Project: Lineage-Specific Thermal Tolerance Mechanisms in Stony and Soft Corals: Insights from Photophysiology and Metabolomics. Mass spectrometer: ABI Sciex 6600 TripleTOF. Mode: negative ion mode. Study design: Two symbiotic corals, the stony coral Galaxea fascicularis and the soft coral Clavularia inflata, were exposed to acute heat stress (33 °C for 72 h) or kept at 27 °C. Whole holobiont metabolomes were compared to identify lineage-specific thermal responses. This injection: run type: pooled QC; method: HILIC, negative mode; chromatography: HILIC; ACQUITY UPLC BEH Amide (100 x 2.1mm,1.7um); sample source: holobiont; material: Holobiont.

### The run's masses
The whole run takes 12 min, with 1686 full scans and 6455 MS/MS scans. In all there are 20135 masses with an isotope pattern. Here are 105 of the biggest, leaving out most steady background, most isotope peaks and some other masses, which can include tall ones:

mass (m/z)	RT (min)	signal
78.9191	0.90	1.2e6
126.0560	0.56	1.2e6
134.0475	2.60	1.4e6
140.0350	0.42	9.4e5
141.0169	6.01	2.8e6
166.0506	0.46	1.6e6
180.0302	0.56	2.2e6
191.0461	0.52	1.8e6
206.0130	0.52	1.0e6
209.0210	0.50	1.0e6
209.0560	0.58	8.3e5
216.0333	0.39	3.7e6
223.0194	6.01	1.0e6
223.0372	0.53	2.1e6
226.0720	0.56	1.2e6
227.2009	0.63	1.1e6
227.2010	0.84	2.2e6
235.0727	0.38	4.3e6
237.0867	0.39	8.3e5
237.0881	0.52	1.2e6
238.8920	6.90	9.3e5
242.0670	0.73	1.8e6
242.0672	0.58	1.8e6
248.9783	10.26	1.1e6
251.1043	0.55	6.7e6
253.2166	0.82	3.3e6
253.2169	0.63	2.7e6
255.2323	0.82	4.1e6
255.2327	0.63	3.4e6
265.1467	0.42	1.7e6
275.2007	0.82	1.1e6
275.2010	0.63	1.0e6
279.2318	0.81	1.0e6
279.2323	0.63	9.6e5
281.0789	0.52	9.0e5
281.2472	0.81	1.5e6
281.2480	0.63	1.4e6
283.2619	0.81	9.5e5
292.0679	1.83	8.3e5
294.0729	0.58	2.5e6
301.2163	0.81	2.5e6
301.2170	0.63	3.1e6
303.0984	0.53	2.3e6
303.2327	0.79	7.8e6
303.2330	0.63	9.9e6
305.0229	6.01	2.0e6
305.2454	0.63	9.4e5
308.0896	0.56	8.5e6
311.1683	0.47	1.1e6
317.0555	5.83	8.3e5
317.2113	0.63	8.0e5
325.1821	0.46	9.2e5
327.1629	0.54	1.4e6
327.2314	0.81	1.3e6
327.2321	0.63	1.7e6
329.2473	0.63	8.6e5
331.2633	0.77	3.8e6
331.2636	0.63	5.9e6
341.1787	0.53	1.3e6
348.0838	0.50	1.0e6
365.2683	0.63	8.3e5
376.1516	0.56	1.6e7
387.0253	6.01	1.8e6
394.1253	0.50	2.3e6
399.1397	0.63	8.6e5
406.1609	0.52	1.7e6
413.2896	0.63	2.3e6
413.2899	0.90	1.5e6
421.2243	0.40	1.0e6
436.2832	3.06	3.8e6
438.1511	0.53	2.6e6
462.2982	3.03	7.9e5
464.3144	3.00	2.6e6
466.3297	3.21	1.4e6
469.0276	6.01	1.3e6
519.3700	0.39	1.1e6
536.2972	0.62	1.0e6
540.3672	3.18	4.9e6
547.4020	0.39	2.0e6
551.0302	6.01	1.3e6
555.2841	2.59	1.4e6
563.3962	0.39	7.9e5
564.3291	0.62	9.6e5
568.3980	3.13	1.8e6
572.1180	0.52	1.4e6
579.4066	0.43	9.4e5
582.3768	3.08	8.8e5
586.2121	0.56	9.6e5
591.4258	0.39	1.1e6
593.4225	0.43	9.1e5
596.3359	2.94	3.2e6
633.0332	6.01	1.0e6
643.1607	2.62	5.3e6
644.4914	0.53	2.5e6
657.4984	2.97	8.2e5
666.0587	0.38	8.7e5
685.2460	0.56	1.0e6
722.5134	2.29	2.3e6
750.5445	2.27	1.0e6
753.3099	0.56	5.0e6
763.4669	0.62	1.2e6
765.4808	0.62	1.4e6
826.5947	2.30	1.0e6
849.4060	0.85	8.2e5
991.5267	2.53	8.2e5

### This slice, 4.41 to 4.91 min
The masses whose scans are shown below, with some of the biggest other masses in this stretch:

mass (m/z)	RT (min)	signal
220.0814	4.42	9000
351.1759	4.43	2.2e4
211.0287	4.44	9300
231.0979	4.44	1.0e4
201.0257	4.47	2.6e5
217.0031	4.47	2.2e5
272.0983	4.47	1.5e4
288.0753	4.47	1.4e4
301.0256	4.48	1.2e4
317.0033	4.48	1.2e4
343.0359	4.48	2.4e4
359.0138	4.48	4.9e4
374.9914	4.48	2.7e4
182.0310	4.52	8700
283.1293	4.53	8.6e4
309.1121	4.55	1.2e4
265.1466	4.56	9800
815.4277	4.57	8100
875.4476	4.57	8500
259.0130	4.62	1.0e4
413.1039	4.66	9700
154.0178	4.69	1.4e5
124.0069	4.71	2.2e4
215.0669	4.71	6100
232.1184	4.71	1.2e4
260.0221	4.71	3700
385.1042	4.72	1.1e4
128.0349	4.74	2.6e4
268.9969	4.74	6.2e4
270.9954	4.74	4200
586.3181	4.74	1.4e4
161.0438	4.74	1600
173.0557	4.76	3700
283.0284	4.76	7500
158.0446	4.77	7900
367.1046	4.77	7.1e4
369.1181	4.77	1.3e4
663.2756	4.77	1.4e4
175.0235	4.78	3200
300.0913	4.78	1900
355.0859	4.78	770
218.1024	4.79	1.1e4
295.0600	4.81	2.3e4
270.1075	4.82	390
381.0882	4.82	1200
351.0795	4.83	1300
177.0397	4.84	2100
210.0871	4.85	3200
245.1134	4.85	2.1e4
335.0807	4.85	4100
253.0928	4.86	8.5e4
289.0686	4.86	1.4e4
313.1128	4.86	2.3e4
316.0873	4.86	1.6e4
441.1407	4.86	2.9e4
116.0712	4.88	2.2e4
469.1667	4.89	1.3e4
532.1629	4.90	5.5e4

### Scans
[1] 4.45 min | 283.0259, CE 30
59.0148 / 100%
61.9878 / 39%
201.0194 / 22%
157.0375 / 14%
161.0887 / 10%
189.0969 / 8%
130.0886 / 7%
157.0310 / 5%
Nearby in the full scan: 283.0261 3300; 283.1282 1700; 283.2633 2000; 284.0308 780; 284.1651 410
Small ions: 59.0148 C2H3O2-. No confident formula. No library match. The spectrum may be mixed.

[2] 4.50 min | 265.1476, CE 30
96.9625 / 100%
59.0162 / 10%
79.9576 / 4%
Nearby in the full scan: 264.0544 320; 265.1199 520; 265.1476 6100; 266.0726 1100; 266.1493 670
Composition C12H25O4S-; not identified further. A better scan would help confirm this. Much of the strong signal is not assigned to this ion.

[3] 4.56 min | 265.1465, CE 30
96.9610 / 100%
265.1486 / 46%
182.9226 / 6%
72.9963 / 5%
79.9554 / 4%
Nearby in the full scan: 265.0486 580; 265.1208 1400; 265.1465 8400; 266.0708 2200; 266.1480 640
Likely Dodecyl sulfate, CCCCCCCCCCCCOS(=O)(=O)O or a close isomer (C12H26O4S, [M-H]-). Confidence 0.72.
Peak assignments: 96.9610 = HO4S-; 265.1486 = C12H25O4S- (precursor)
Chance of each structure for C12H26O4S [M-H]-: Dodecyl sulfate, CCCCCCCCCCCCOS(=O)(=O)O (0.48); other (0.52)

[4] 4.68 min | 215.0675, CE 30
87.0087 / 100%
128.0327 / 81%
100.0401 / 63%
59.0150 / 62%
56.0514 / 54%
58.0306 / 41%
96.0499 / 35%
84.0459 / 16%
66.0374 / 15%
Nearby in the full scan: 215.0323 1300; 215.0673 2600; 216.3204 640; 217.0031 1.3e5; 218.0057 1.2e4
Tentative composition C8H11N2O5-. Confidence 0.50.
Peak assignments: 56.0514 = C3H6N-; 58.0306 = C2H4NO-; 59.0150 = C2H3O2-; 84.0459 = C4H6NO-; 87.0087 = C3H3O3-; 100.0401 = C4H6NO2-

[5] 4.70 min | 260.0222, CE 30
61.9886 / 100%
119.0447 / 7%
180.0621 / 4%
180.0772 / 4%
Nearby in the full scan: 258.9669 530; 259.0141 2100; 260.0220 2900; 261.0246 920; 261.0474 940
No confident formula. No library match.

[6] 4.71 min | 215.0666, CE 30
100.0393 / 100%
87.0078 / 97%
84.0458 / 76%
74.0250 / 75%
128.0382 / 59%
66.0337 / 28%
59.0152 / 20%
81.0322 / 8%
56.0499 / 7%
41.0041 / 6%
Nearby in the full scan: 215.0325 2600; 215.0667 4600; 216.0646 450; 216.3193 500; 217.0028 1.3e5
Tentative composition C8H11N2O5-. Confidence 0.50.
Peak assignments: 41.0041 = C2HO-; 56.0499 = C3H6N-; 59.0152 = C2H3O2-; 66.0337 = C4H4N-; 74.0250 = C2H4NO2-; 84.0458 = C4H6NO-; 87.0078 = C3H3O3-; 100.0393 = C4H6NO2-

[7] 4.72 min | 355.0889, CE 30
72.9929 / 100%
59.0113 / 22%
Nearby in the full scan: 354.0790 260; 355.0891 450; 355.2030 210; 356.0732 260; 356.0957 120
Tentative composition C12H19O12-. This ion alone may not settle the call. Confidence 0.51. The spectrum may be mixed.
Peak assignments: 72.9929 = C2HO3-

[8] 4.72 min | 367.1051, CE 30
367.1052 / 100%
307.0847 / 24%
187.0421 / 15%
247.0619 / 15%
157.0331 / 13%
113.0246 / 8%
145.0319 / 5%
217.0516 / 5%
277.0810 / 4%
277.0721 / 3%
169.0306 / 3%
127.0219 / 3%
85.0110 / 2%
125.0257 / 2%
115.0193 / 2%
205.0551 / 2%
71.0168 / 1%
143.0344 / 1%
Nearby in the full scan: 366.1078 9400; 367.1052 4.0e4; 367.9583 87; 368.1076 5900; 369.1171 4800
Neutral losses: C2H4O2 to 307.0847, C6H12O6 to 187.0421. Small ions: 113.0246 C5H5O3-. Ranked ion formulas (unconfirmed): C14H23O9S-, score 0.21. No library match.

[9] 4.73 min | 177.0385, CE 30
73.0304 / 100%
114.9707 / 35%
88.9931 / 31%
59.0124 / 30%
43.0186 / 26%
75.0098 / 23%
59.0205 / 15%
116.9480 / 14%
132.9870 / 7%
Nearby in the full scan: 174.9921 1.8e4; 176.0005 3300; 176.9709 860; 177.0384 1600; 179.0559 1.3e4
Likely formula C6H10O6 ([M-H]-, ion C6H9O6-). Confidence 0.80.
Peak assignments: 43.0186 = C2H3O-; 59.0124 = C2H3O2-; 73.0304 = C3H5O2-; 75.0098 = C2H3O3-

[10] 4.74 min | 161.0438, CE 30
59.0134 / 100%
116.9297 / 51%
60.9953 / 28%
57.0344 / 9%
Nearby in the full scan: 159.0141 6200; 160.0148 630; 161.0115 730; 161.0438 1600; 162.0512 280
Likely formula C6H10O5 ([M-H]-, ion C6H9O5-). Confidence 0.75.
Peak assignments: 57.0344 = C3H5O-; 59.0134 = C2H3O2-
Chance of each structure for C6H10O5 [M-H]-: Meglutol, CC(O)(CC(=O)O)CC(=O)O (0.16); other (0.84)

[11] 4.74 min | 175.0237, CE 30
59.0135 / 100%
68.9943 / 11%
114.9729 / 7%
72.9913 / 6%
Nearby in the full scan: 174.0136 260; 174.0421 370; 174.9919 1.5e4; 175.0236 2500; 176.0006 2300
Composition C6H7O6-; not identified further. Confidence 0.99.
Peak assignments: 59.0135 = C2H3O2-

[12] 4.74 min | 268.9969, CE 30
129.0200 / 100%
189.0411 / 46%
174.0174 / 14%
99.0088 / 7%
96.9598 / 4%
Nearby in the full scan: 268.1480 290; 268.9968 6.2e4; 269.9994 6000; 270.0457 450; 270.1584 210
Likely formula C7H10O9S ([M-H]-, ion C7H9O9S-). Confidence 0.74.
Peak assignments: 96.9598 = HO4S-; 99.0088 = C4H3O3-; 129.0200 = C5H5O4-; 189.0411 = C7H9O6- (loss of SO3)
Chance of each structure for C7H10O9S [M-H]-: COC1=C(OS(=O)(=O)O)C(=O)OC1C(O)CO (in silico) (0.13); COC1=C(OS(=O)(=O)O)C(C(O)CO)OC1=O (in silico) (0.08); other (0.79)

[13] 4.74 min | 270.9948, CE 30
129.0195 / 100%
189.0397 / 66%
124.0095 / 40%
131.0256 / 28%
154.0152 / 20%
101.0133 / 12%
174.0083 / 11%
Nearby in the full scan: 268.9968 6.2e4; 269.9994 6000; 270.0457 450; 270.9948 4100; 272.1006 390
Tentative composition C7H9O9S-. What was isolated is the M+2 isotope of that ion. Confidence 0.54.

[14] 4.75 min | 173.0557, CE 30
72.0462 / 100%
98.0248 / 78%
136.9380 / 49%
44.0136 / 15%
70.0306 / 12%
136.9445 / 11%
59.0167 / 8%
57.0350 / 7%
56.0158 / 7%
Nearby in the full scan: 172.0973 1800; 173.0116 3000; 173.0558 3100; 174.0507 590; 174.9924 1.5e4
Likely formula C6H10N2O4 ([M-H]-, ion C6H9N2O4-). Confidence 0.89. The spectrum may be mixed.
Peak assignments: 44.0136 = CH2NO-; 57.0350 = C3H5O-; 70.0306 = C3H4NO-; 72.0462 = C3H6NO-; 98.0248 = C4H4NO2- (loss of C2H5NO2)
Chance of each structure for C6H10N2O4 [M-H]-: 4-(methylcarbamoylamino)-4-oxobutanoic acid, CNC(=O)NC(=O)CCC(=O)O (0.30); O=CNCNC(=O)CCC(=O)O (in silico) (0.04); other (0.66)

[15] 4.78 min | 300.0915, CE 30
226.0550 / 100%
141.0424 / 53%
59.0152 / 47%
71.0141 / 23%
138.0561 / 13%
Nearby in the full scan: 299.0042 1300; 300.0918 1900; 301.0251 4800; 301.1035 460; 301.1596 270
Small ions: 71.0141 C3H3O2-, 59.0152 C2H3O2-. Ranked ion formulas (unconfirmed): C13H18NO5S-, score 0.10. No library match.

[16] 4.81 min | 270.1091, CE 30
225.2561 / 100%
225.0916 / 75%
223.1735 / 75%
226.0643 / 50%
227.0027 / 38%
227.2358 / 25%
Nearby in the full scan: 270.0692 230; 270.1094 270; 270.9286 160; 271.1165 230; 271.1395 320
Tentative composition C11H16N3O5-. This ion alone may not settle the call. Much of the strong signal is not assigned to this ion.

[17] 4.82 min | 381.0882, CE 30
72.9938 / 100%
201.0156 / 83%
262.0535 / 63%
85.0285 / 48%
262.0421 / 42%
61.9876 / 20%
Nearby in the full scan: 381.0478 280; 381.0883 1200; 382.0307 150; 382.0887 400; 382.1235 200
Small ions: 72.9938 C2HO3-. No confident formula. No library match.

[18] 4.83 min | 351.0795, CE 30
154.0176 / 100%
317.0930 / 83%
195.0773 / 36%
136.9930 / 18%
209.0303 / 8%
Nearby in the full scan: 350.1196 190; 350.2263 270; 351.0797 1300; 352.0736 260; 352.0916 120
Neutral losses: H2S to 317.0930. Ranked ion formulas (unconfirmed): C19H15N2O3S-, score 0.41. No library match.

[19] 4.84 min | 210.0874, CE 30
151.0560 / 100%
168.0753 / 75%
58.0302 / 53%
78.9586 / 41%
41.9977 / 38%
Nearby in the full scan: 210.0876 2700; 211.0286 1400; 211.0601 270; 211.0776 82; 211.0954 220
Tentative composition C9H12N3O3-. A better scan would help confirm this. Much of the strong signal is not assigned to this ion.

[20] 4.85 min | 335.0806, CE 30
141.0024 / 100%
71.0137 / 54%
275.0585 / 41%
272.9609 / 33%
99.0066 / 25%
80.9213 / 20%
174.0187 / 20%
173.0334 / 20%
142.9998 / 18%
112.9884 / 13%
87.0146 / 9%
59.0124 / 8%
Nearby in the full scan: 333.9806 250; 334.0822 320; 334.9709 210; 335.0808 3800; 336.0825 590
Neutral losses: C2H4O2 to 275.0585. Small ions: 71.0137 C3H3O2-, 59.0124 C2H3O2-. No confident formula. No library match.

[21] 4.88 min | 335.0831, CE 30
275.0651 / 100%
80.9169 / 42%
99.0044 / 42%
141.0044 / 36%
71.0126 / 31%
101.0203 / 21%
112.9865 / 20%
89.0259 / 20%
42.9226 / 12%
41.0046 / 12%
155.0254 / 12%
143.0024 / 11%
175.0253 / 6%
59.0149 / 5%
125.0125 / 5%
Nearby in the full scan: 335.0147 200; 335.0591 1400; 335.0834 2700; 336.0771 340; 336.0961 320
Small ions: 71.0126 C3H3O2-, 59.0149 C2H3O2-, 41.0046 C2HO-. No confident formula. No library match.

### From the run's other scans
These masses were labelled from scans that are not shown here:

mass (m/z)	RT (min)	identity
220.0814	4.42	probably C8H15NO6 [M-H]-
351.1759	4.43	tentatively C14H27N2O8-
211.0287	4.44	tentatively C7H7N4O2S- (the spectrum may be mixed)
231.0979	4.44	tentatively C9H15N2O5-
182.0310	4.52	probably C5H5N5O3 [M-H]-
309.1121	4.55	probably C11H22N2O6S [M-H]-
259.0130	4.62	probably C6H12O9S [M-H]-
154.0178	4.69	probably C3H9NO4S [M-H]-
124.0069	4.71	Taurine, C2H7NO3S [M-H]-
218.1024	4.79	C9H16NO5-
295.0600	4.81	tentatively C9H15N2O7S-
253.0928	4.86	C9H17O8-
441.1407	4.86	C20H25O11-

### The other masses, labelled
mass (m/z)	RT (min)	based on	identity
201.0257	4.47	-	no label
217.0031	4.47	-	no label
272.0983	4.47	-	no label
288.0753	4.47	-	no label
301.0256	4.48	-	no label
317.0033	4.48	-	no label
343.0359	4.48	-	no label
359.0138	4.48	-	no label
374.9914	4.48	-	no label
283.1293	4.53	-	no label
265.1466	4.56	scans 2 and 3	likely Dodecyl sulfate or an isomer, C12H26O4S [M-H]-, usually a lab contaminant
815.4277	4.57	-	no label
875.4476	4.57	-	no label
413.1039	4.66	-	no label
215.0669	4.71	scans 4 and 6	tentatively C8H11N2O5-
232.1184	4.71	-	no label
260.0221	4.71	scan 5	no label
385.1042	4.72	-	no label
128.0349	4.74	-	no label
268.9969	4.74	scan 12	probably C7H10O9S [M-H]-
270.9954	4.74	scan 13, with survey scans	probably an isotope peak of 268.9969
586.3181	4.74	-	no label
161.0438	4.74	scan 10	probably C6H10O5 [M-H]-
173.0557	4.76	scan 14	probably C6H10N2O4 [M-H]- (the spectrum may be mixed)
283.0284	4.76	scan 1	no label
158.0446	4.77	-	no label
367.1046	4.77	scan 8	no label
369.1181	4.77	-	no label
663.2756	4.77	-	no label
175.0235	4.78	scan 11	C6H7O6-
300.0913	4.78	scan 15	no label
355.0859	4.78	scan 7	tentatively C12H19O12- (the spectrum may be mixed)
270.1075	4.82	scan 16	tentatively C11H16N3O5- (the spectrum may be mixed)
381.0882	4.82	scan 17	no label
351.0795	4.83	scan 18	no label
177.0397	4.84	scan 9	probably C6H10O6 [M-H]-
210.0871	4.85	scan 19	tentatively C9H12N3O3- (the spectrum may be mixed)
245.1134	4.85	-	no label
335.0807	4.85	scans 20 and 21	no label
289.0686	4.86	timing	probably [M+Cl]- of the molecule that gives 253.0928 (C9H18O8)
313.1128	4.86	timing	probably [M+CH3COO]- of the molecule that gives 253.0928 (C9H18O8)
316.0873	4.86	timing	probably [M+NO3]- of the molecule that gives 253.0928 (C9H18O8)
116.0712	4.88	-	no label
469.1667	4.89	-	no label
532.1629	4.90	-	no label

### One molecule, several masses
- At 4.86 min, 4 masses probably come from one molecule, C9H18O8: 253.0928 [M-H]-, 313.1128 [M+CH3COO]-, 289.0686 [M+Cl]- and 316.0873 [M+NO3]-.